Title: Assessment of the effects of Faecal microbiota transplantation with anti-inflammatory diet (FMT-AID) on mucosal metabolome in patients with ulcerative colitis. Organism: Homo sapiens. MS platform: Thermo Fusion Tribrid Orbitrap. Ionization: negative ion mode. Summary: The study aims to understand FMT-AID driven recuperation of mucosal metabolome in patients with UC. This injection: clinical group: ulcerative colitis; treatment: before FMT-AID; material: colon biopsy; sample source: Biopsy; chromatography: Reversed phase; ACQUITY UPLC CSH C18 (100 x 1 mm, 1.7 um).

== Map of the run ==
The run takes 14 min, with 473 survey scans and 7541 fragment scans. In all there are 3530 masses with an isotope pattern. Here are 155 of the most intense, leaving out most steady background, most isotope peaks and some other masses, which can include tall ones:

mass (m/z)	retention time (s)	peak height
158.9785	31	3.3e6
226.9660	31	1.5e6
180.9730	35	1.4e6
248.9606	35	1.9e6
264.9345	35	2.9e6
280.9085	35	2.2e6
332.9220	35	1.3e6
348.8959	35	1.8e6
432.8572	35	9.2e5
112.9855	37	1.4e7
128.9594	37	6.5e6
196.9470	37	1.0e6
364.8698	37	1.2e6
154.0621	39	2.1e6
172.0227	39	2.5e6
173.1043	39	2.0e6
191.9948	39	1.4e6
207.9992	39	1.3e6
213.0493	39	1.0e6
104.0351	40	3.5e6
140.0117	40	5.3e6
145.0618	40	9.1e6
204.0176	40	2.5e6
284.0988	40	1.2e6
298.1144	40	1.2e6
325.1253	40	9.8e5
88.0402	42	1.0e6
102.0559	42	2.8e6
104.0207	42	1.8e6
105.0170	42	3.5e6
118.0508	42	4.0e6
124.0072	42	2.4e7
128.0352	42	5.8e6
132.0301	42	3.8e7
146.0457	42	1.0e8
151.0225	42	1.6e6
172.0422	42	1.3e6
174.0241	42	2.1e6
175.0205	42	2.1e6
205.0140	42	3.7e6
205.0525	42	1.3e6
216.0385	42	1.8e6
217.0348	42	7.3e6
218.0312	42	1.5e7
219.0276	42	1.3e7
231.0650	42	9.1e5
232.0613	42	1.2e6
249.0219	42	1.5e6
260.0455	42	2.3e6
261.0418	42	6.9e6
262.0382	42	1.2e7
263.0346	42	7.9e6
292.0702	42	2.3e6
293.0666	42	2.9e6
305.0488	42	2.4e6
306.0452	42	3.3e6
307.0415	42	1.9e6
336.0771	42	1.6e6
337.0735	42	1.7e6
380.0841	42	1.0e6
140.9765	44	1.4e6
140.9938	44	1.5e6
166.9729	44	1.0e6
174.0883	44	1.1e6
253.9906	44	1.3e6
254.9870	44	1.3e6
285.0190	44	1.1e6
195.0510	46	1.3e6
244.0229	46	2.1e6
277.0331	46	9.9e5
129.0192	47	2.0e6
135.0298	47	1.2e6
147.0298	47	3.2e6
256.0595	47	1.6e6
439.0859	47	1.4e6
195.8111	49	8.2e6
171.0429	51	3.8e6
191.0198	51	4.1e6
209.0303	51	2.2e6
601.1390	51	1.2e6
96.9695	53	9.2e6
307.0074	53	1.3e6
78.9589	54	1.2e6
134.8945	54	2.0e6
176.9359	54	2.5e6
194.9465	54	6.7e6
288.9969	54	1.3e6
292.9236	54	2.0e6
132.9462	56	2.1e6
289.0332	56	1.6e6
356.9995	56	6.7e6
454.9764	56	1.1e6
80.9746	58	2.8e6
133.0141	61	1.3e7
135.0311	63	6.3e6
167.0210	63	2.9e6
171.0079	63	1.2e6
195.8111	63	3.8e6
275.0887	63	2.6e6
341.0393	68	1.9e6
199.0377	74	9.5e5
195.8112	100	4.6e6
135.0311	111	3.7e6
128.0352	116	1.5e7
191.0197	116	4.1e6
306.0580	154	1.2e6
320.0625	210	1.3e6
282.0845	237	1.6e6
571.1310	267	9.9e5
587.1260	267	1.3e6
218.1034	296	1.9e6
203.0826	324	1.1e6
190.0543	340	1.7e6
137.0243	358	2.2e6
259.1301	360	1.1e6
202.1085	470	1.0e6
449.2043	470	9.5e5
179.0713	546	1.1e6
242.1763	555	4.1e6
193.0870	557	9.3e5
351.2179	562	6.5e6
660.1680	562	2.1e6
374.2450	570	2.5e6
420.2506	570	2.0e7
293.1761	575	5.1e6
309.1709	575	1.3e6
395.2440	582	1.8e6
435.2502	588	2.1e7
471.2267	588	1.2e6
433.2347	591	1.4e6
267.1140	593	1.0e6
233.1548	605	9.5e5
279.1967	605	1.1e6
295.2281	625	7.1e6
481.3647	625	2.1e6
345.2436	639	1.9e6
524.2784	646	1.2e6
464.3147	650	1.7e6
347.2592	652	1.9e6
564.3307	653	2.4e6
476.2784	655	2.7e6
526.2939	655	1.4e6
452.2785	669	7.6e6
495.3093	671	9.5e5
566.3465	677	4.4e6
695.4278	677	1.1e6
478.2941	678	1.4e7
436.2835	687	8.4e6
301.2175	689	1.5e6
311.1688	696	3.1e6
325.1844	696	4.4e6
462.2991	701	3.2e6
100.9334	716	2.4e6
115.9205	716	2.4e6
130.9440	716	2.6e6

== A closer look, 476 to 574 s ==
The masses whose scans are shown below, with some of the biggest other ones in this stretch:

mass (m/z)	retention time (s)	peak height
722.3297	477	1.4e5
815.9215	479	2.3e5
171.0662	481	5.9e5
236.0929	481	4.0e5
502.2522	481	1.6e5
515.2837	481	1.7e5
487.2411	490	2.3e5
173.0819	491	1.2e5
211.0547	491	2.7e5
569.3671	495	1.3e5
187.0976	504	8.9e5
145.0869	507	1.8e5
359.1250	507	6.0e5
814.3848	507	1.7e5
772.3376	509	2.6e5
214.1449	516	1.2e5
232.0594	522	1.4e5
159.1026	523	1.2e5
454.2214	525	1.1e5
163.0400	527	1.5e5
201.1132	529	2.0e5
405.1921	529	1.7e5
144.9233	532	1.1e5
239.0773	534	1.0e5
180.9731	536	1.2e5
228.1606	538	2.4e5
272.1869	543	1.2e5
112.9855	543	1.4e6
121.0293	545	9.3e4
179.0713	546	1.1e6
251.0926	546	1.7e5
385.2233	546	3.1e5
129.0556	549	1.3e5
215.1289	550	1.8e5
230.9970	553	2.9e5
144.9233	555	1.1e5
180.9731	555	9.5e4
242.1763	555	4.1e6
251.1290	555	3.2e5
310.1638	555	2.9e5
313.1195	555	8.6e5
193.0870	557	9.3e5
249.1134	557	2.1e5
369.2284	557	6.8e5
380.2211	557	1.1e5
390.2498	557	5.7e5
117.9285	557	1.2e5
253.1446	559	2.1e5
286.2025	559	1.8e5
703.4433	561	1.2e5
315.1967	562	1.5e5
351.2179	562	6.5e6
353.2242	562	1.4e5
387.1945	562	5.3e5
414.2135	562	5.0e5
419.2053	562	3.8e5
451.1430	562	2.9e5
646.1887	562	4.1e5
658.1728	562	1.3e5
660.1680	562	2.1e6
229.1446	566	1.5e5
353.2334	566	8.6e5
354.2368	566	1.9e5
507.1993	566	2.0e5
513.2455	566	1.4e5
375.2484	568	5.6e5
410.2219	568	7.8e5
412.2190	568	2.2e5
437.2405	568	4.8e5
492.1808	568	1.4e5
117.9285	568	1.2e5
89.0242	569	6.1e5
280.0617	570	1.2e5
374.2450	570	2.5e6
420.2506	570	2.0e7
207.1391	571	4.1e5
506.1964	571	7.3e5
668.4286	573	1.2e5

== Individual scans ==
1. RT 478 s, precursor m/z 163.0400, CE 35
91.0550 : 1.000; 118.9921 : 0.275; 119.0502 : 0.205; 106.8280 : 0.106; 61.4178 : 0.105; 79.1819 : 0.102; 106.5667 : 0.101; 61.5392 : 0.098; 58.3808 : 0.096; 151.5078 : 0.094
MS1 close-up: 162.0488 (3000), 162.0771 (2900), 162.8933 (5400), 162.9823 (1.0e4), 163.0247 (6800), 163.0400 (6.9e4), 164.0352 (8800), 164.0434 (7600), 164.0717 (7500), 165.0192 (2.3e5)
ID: [M-H]- of C9H8O3, probably Phenylpyruvic acid, O=C(O)C(=O)Cc1ccccc1. (p = 0.88). Class: Benzene and substituted derivatives.
Peaks:
- 119.0502 C8H7O-
- 91.0550 C7H7- (piece *Cc1ccccc1)
Structure candidates for C9H8O3 [M-H]-, most likely first:
- Phenylpyruvic acid, O=C(O)C(=O)Cc1ccccc1 (0.88)
- none of these (0.12)

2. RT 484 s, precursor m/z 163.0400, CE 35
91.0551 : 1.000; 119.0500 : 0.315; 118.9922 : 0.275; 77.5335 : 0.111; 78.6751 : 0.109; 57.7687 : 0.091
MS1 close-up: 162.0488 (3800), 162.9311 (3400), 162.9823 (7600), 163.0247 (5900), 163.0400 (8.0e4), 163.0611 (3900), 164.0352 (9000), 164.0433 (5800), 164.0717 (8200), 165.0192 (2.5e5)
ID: [M-H]- of C9H8O3, probably Phenylpyruvic acid, O=C(O)C(=O)Cc1ccccc1. (p = 0.88). Class: Benzene and substituted derivatives.
Peaks:
- 119.0500 C8H7O-
- 91.0551 C7H7- (piece *Cc1ccccc1)
Structure candidates for C9H8O3 [M-H]-, most likely first:
- Phenylpyruvic acid, O=C(O)C(=O)Cc1ccccc1 (0.88)
- none of these (0.12)

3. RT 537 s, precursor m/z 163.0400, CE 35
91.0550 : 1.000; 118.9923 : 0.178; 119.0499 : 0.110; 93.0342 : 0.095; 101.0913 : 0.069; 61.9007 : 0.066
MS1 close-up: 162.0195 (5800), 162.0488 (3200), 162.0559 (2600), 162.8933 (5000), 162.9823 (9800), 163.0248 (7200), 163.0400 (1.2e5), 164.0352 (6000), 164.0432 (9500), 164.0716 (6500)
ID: [M-H]- of C9H8O3, probably Phenylpyruvic acid, O=C(O)C(=O)Cc1ccccc1. (p = 0.87). Class: Benzene and substituted derivatives.
Peaks:
- 119.0499 C8H7O-
- 93.0342 C6H5O-
- 91.0550 C7H7- (piece *Cc1ccccc1)
Structure candidates for C9H8O3 [M-H]-, most likely first:
- Phenylpyruvic acid, O=C(O)C(=O)Cc1ccccc1 (0.87)
- none of these (0.13)

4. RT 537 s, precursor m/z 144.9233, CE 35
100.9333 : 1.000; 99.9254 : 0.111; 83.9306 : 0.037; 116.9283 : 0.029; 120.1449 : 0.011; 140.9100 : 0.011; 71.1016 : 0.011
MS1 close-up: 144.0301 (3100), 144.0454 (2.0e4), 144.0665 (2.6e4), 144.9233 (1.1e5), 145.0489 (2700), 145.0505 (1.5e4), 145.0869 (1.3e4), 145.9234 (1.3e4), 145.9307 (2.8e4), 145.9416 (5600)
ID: Reads as inorganic or metal-containing ion. (p = 0.80)

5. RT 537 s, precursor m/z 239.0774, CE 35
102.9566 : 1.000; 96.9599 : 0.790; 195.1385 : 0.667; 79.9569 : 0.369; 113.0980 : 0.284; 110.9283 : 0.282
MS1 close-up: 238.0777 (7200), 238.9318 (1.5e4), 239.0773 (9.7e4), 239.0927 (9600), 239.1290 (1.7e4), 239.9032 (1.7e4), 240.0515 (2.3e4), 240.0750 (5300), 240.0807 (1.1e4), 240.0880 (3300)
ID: Composition C8H15O8-; not identified further. A better scan would help confirm this. Some main peaks are unassigned, so the spectrum may be mixed.

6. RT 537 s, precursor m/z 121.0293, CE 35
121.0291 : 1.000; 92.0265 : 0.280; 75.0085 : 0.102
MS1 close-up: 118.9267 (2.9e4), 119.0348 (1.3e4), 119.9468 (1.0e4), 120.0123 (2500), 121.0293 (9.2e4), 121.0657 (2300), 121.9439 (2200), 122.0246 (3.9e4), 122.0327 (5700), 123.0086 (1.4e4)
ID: [M-H]- of C7H6O2; a weak lead is 4-hydroxybenzaldehyde, O=Cc1ccc(O)cc1 or something close to it. (p = 0.66). Class: Organooxygen compounds.
Peaks:
- 121.0291 C7H5O2- precursor
- 92.0265 C6H4O-•
Structure candidates for C7H6O2 [M-H]-, most likely first:
- 4-hydroxybenzaldehyde, O=Cc1ccc(O)cc1 (0.37)
- 3-Hydroxybenzaldehyde, O=Cc1cccc(O)c1 (0.18)
- none of these (0.45)

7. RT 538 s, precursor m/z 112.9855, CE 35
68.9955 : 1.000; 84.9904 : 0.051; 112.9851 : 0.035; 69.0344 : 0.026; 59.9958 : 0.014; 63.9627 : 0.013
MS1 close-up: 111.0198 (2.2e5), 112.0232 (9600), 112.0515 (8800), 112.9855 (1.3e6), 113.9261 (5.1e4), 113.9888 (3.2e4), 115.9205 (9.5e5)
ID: [M-H]- of C2HF3O2, probably Trifluoroacetic acid, O=C(O)C(F)(F)F. (p = 0.81). Class: Carboxylic acids and derivatives.
Peaks:
- 112.9851 C2F3O2- precursor
- 84.9904 CF3O-
- 68.9955 CF3-
Structure candidates for C2HF3O2 [M-H]-, most likely first:
- Trifluoroacetic acid, O=C(O)C(F)(F)F (0.81)
- none of these (0.19)

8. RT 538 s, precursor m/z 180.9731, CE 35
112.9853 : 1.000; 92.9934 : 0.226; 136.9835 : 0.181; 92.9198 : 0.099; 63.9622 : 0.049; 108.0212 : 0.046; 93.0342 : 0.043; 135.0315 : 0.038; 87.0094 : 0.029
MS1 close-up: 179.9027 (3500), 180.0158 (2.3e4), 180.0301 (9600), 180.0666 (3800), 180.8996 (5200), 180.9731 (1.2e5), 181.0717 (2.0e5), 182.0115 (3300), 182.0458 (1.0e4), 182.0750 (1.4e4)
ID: [M-H+HCOONa]- of C2HF3O2, probably Trifluoroacetic acid, O=C(O)C(F)(F)F. Another ion of the same compound would help confirm this. (p = 0.73) The spectrum may be mixed.
Peaks:
- 136.9835 C2HF3NaO2-
- 112.9853 C2F3O2-

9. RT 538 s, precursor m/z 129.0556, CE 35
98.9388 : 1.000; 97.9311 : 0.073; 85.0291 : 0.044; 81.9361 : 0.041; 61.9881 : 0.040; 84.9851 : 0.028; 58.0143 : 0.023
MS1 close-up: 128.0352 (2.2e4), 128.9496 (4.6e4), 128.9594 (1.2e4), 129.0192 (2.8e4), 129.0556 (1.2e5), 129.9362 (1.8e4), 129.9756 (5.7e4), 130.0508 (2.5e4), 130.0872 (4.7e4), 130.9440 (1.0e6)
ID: Tentative composition C6H9O3-. A better scan would help confirm this. Some main peaks are unassigned, so the spectrum may be mixed.

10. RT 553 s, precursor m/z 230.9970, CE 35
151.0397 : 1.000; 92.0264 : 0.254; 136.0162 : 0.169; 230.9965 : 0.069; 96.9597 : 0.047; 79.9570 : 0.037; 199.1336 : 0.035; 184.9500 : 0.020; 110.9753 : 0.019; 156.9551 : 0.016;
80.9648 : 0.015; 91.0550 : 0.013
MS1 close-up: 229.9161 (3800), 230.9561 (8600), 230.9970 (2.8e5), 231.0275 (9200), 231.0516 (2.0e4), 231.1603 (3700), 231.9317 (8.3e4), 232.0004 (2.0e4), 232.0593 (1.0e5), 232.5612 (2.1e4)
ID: C8H7O6S-; most likely C8H8O6S as [M-H]-. No structure assigned. (p = 0.99).
Peaks:
- 230.9965 C8H7O6S- precursor
- 151.0397 C8H7O3-
- 136.0162 C7H4O3-•
- 96.9597 HO4S-
- 92.0264 C6H4O-•
Structure candidates for C8H8O6S [M-H]-, most likely first:
- methyl-4-hydroxybenzoate O-sulfate, COC(=O)c1ccc(OS(=O)(=O)O)cc1 (0.49)
- Vanillin-4-sulfate, COc1cc(C=O)ccc1OS(=O)(=O)O (0.04)
- COC(=O)c1cccc(OS(=O)(=O)O)c1 (in silico) (0.03)
- none of these (0.44)

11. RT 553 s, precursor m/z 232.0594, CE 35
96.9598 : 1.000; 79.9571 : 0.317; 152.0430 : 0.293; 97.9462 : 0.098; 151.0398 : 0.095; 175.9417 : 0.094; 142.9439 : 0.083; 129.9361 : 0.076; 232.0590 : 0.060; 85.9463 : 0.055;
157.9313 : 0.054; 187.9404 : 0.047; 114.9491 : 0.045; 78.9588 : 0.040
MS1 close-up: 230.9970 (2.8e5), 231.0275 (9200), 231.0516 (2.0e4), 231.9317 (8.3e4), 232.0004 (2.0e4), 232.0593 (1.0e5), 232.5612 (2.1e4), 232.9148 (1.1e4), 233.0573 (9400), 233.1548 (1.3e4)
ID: Reads as inorganic or metal-containing ion. (p = 0.80) The spectrum may be mixed.

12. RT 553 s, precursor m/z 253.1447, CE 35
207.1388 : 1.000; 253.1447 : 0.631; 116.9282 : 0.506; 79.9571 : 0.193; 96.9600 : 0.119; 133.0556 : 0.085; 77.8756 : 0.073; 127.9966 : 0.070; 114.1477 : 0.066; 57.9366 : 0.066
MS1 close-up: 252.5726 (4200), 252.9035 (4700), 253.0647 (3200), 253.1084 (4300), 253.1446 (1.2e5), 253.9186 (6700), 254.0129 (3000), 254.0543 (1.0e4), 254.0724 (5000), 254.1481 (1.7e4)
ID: Composition C14H21O4-; not identified further. (p = 1.00).
Peaks:
- 253.1447 C14H21O4- precursor
- 207.1388 C13H19O2-

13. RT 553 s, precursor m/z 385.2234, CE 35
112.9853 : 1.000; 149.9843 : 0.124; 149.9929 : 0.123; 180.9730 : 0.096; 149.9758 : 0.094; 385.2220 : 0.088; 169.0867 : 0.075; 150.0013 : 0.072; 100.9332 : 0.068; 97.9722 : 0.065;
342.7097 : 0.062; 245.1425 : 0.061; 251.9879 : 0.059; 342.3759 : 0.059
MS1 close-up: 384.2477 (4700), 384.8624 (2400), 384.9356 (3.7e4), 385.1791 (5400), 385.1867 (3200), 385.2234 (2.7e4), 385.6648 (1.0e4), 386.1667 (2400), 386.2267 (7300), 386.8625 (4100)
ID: Tentative composition C20H33O7-. A better scan would help confirm this. Some main peaks are unassigned, so the spectrum may be mixed. The spectrum may be mixed.

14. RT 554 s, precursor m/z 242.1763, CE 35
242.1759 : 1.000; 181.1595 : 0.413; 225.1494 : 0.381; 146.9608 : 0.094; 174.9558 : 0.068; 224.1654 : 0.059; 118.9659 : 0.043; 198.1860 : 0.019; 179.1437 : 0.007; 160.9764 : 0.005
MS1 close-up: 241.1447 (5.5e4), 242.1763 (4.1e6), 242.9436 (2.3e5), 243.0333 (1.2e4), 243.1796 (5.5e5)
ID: Composition C13H24NO3-; not identified further. (p = 1.00). Class: Fatty Acyls.
Peaks:
- 242.1759 C13H24NO3- precursor
- 225.1494 C13H21O3-
- 224.1654 C13H22NO2-
- 198.1860 C12H24NO-
- 181.1595 C12H21O-

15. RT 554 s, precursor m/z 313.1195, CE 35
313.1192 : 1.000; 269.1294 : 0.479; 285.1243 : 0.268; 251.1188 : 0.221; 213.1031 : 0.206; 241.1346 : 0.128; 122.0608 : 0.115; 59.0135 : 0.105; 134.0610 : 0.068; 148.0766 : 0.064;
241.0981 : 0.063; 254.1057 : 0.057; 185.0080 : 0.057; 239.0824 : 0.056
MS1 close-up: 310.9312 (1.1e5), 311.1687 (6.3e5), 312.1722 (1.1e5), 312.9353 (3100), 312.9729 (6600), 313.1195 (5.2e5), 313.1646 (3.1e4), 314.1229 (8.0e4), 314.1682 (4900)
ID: Composition C17H17N2O4-; not identified further. (p = 0.98).
Peaks:
- 313.1192 C17H17N2O4- precursor
- 285.1243 C16H17N2O3-
- 269.1294 C16H17N2O2-
- 254.1057 C15H14N2O2-•
- 251.1188 C16H15N2O-
- 241.1346 C15H17N2O-
- 241.0981 C14H13N2O2-
- 239.0824 C14H11N2O2-
- 213.1031 C13H13N2O-
- 148.0766 C9H10NO-
- 134.0610 C8H8NO-
- 122.0608 C7H8NO-
- 59.0135 C2H3O2-

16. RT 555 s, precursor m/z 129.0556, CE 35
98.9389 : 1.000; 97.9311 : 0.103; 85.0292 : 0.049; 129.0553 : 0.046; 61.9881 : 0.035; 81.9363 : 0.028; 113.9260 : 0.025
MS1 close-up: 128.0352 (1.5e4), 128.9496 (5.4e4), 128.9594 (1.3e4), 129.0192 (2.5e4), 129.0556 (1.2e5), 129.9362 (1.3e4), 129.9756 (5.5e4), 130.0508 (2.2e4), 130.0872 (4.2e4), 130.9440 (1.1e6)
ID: Tentative composition C6H9O3-. A better scan would help confirm this. Some main peaks are unassigned, so the spectrum may be mixed.

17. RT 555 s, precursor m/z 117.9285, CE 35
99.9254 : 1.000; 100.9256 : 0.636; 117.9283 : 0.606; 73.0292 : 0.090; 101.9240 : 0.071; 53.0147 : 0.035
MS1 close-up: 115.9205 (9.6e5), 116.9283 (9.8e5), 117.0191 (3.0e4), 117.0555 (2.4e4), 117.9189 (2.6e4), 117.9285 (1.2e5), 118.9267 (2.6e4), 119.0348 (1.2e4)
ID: Reads as inorganic or metal-containing ion. (p = 0.80)

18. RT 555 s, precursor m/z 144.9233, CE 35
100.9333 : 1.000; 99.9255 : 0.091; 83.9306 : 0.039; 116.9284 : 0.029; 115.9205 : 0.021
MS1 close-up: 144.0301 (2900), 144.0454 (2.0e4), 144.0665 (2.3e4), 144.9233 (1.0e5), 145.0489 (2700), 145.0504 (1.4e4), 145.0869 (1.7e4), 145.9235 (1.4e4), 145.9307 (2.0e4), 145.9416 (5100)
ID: Reads as inorganic or metal-containing ion. (p = 0.80)

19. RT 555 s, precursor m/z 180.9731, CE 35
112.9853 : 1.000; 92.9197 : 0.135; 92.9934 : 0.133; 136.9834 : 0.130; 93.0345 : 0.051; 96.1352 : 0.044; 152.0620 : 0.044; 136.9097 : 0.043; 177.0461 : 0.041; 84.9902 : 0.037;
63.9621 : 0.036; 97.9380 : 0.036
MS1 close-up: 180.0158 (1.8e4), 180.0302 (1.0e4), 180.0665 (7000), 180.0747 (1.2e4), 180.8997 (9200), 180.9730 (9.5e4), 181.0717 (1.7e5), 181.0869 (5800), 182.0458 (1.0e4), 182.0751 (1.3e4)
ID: [M-H+HCOONa]- of C2HF3O2, probably Trifluoroacetic acid, O=C(O)C(F)(F)F. (p = 0.75) Class: Carboxylic acids and derivatives. Another ion of the same compound would help confirm this. The spectrum may be mixed.
Peaks:
- 136.9834 C2HF3NaO2-
- 112.9853 C2F3O2-

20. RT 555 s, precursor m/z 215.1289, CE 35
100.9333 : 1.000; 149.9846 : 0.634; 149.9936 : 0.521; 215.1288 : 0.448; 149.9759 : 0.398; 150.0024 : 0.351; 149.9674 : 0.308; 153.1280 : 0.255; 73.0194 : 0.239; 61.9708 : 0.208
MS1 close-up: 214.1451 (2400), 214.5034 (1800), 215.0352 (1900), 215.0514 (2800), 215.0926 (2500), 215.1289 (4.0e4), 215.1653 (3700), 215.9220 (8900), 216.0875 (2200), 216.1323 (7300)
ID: C11H19O4-; most likely C11H20O4 as [M-H]-. No structure assigned. Some main peaks are unassigned, so the spectrum may be mixed.

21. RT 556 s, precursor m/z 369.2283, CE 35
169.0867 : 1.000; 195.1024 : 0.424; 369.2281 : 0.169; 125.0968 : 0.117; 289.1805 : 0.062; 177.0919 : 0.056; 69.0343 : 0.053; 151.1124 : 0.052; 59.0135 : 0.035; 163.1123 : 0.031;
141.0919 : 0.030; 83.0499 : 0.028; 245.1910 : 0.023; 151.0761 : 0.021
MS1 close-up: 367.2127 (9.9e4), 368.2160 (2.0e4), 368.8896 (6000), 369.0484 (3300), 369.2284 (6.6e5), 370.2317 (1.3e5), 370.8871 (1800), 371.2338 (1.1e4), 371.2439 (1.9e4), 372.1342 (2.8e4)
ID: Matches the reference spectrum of TXB2. Formula C20H34O6, ion [M-H]-, structure CCCCCC(O)C=CC1OC(O)CC(O)C1CC=CCCCC(=O)O. (Lipids and lipid-like molecules / Fatty Acyls).
Peaks:
- 369.2281 C20H33O6- precursor
- 289.1805 C18H25O3-
- 195.1024 C11H15O3-
- 177.0919 C11H13O2-
- 169.0867 C9H13O3-
- 151.1124 C10H15O-
- 151.0761 C9H11O2-
- 141.0919 C8H13O2-
- 125.0968 C8H13O- (piece *C=CC(O)CCCCC)
- 69.0343 C4H5O-
- 59.0135 C2H3O2- acetate or sugar cross-ring ion

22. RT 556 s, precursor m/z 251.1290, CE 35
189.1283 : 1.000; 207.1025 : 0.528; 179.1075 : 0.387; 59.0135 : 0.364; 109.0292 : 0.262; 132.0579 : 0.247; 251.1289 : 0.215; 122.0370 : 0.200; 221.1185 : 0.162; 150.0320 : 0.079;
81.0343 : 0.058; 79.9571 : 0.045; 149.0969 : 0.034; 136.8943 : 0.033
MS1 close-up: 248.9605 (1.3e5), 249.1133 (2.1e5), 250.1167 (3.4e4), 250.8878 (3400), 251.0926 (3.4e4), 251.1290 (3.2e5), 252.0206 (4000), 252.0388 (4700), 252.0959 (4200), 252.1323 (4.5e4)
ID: Composition C14H19O4-; not identified further. (p = 1.00).
Peaks:
- 251.1289 C14H19O4- precursor
- 221.1185 C13H17O3-
- 207.1025 C12H15O3-
- 189.1283 C13H17O-
- 179.1075 C11H15O2-
- 132.0579 C9H8O-•
- 122.0370 C7H6O2-•
- 109.0292 C6H5O2-
- 81.0343 C5H5O-
- 59.0135 C2H3O2-

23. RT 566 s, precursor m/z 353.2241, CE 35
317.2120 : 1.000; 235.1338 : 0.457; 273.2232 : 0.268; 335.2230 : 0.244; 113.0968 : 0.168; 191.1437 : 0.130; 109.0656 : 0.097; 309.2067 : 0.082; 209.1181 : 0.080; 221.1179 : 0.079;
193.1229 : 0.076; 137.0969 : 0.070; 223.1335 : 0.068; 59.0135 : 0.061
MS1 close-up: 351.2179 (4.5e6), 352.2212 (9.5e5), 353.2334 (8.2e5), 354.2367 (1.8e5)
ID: Not annotated. The spectrum may be mixed.

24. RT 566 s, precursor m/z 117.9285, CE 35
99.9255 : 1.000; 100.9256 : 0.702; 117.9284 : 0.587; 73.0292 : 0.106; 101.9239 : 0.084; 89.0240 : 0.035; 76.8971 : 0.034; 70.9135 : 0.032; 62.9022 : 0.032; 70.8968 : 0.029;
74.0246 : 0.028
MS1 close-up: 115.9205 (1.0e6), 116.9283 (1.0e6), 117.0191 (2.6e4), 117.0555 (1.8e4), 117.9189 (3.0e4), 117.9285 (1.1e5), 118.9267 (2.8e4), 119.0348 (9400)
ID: Reads as inorganic or metal-containing ion. (p = 0.80)

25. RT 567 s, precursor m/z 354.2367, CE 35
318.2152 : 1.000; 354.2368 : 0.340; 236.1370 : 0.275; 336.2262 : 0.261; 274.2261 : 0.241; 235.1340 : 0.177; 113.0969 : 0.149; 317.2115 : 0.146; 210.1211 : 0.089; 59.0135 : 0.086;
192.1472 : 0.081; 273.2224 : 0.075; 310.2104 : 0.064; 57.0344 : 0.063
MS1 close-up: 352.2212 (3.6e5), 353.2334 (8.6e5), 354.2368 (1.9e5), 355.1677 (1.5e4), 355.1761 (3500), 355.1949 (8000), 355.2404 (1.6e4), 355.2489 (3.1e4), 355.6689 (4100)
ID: Composition C20H33O5-; not identified further. What was isolated is the M+1 isotope of that ion.

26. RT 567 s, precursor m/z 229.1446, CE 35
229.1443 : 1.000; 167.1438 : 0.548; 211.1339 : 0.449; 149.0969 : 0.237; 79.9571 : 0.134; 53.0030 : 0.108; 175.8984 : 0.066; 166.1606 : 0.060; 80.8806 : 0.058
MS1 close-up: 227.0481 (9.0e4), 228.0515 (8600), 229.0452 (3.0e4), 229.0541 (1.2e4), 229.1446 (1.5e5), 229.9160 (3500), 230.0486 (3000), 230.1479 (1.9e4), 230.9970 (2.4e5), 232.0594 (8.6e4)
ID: Composition C12H21O4-; not identified further. (p = 1.00). Class: Fatty Acyls.
Peaks:
- 229.1443 C12H21O4- precursor
- 211.1339 C12H19O3-
- 167.1438 C11H19O-
- 149.0969 C10H13O-
- 53.0030 C3HO-

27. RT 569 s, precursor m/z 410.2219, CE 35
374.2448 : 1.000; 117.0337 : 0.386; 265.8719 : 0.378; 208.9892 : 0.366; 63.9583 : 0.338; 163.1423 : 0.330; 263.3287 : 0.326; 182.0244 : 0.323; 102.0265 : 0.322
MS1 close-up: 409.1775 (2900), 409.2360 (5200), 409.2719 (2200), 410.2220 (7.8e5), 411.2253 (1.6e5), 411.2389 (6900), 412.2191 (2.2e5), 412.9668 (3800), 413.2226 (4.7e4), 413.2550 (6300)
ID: Tentative composition C21H33ClN3O3-. A better scan would help confirm this.

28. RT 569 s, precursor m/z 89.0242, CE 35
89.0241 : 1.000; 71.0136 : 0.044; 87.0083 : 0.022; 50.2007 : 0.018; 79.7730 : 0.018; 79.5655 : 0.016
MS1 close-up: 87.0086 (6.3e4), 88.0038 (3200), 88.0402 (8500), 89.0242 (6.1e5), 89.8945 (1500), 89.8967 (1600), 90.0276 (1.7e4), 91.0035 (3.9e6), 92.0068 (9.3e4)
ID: C3H5O3-; most likely C3H6O3 as [M-H]-. No structure assigned.

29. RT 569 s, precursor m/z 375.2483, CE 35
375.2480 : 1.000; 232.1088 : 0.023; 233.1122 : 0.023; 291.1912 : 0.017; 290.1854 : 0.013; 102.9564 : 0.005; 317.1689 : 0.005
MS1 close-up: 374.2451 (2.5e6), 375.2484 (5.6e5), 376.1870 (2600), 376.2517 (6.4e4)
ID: Tentative composition C21H32N3O3-. What was isolated is the M+1 isotope of that ion.

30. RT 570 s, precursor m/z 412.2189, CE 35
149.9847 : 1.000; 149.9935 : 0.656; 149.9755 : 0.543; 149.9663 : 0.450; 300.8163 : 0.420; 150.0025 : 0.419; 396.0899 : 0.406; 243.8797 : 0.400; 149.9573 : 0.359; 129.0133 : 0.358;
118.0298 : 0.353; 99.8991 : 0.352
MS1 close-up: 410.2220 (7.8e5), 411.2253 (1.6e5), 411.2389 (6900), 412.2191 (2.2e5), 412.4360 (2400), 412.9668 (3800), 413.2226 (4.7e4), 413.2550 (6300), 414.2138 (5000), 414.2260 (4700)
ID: Tentative composition C21H33ClN3O3-. What was isolated is the M+2 isotope of that ion.

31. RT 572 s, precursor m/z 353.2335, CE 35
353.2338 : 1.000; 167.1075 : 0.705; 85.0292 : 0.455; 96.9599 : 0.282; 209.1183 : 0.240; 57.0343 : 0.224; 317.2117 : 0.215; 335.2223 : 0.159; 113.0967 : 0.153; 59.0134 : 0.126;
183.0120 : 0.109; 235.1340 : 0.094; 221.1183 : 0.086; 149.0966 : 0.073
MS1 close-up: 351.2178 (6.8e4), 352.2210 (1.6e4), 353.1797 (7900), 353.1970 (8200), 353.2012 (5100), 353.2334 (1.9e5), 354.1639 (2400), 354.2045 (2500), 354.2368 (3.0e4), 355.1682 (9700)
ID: Tentatively the lipid FA 20:3;O3 (C20H34O5, [M-H]-). (p = 0.53).
Peaks:
- 353.2338 C20H33O5- precursor
- 335.2223 C20H31O4-
- 317.2117 C20H29O3-
- 235.1340 C14H19O3-
- 221.1183 C13H17O3-
- 209.1183 C12H17O3-
- 167.1075 C10H15O2-
- 149.0966 C10H13O-
- 113.0967 C7H13O-
- 85.0292 C4H5O2-
- 59.0134 C2H3O2-
- 57.0343 C3H5O-

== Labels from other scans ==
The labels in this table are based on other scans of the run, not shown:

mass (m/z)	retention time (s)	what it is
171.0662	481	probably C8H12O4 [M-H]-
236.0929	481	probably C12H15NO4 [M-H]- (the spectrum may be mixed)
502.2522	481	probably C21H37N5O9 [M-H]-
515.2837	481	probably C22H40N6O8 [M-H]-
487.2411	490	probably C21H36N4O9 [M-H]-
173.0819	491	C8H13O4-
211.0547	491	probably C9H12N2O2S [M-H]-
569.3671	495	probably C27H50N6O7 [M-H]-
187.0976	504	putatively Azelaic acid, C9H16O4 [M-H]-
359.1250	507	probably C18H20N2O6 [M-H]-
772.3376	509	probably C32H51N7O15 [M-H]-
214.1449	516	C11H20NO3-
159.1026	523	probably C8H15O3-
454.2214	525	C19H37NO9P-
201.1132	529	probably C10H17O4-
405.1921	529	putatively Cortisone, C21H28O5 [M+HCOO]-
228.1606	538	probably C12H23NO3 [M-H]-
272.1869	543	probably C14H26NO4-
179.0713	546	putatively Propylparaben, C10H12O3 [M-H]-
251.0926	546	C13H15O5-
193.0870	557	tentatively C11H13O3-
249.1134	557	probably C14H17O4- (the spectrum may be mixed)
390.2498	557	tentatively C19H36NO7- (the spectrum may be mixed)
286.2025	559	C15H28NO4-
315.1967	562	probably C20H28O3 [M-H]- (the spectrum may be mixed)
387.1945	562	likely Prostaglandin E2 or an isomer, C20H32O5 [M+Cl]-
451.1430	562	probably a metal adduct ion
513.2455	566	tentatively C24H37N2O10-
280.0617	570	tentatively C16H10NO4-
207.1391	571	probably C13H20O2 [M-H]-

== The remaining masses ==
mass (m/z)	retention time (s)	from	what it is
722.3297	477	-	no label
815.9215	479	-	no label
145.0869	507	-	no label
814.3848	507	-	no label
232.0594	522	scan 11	probably an inorganic or metal-containing ion
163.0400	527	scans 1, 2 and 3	likely Phenylpyruvic acid, C9H8O3 [M-H]-
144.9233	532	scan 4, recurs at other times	probably an inorganic or metal-containing ion (perhaps background, or a peak's tail)
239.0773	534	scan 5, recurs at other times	probably C8H15O8- (the spectrum may be mixed) (perhaps background, or a peak's tail)
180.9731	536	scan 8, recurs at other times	likely Trifluoroacetic acid, C2HF3O2 [M-H+HCOONa]- (the spectrum may be mixed), usually a lab contaminant (perhaps background, or a peak's tail)
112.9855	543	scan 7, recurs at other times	likely Trifluoroacetic acid, C2HF3O2 [M-H]-, usually a lab contaminant (perhaps background, or a peak's tail)
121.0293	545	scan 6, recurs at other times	tentatively 4-hydroxybenzaldehyde or an isomer, C7H6O2 [M-H]- (perhaps background, or a peak's tail)
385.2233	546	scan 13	tentatively C20H33O7- (the spectrum may be mixed)
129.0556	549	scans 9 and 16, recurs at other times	tentatively C6H9O3- (the spectrum may be mixed) (perhaps background, or a peak's tail)
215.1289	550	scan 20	probably C11H20O4 [M-H]- (the spectrum may be mixed)
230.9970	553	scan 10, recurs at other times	probably C8H8O6S [M-H]- (perhaps background, or a peak's tail)
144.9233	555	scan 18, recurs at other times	probably an inorganic or metal-containing ion (perhaps background, or a peak's tail)
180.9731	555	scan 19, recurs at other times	likely Trifluoroacetic acid, C2HF3O2 [M-H+HCOONa]- (the spectrum may be mixed), usually a lab contaminant (perhaps background, or a peak's tail)
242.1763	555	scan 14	C13H24NO3-
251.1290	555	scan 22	C14H19O4-
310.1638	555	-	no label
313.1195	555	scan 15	C17H17N2O4-
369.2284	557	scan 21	putatively TXB2, C20H34O6 [M-H]-
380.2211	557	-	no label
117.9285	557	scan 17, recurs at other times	probably an inorganic or metal-containing ion (perhaps background, or a peak's tail)
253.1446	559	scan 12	C14H21O4-
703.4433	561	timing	probably [2M-H]- of the molecule that gives 387.1945 (likely Prostaglandin E2 or an isomer)
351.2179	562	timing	probably [M-H]- of the molecule that gives 387.1945 (likely Prostaglandin E2 or an isomer)
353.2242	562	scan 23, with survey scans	probably an isotope peak of 351.2179
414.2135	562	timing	probably [M+NO3]- of the molecule that gives 387.1945 (likely Prostaglandin E2 or an isomer)
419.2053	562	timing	probably [M-H+HCOONa]- of the molecule that gives 387.1945 (likely Prostaglandin E2 or an isomer)
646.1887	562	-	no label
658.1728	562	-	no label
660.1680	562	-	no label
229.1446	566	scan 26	C12H21O4-
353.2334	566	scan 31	tentatively FA 20:3;O3, C20H34O5 [M-H]-
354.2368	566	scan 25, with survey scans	probably an isotope peak of 353.2334
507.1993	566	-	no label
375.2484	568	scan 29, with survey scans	probably an isotope peak of 374.2450
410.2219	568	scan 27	tentatively C21H33ClN3O3-, which with 374.2450, 420.2506 and 437.2405 fits [M+Cl]- of C21H33N3O3
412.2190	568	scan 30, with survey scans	probably an isotope peak of 410.2219
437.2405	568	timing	probably [M+NO3]- of the molecule that gives 410.2219 (tentatively C21H33N3O3)
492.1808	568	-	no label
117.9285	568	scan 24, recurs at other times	probably an inorganic or metal-containing ion (perhaps background, or a peak's tail)
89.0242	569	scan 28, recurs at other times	probably C3H6O3 [M-H]- (perhaps background, or a peak's tail)
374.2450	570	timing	probably [M-H]- of the molecule that gives 410.2219 (tentatively C21H33N3O3)
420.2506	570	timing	probably [M+HCOO]- of the molecule that gives 410.2219 (tentatively C21H33N3O3)
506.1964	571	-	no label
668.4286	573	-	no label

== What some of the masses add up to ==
- At 562 s, 5 masses probably come from one molecule, likely Prostaglandin E2 or an isomer (C20H32O5): 387.1945 [M+Cl]-, 351.2179 [M-H]-, 414.2135 [M+NO3]-, 419.2053 [M-H+HCOONa]- and 703.4433 [2M-H]-.
- At 568 s, 4 masses probably come from one molecule, C21H33N3O3: 410.2219 [M+Cl]-, 374.2450 [M-H]-, 420.2506 [M+HCOO]- and 437.2405 [M+NO3]-.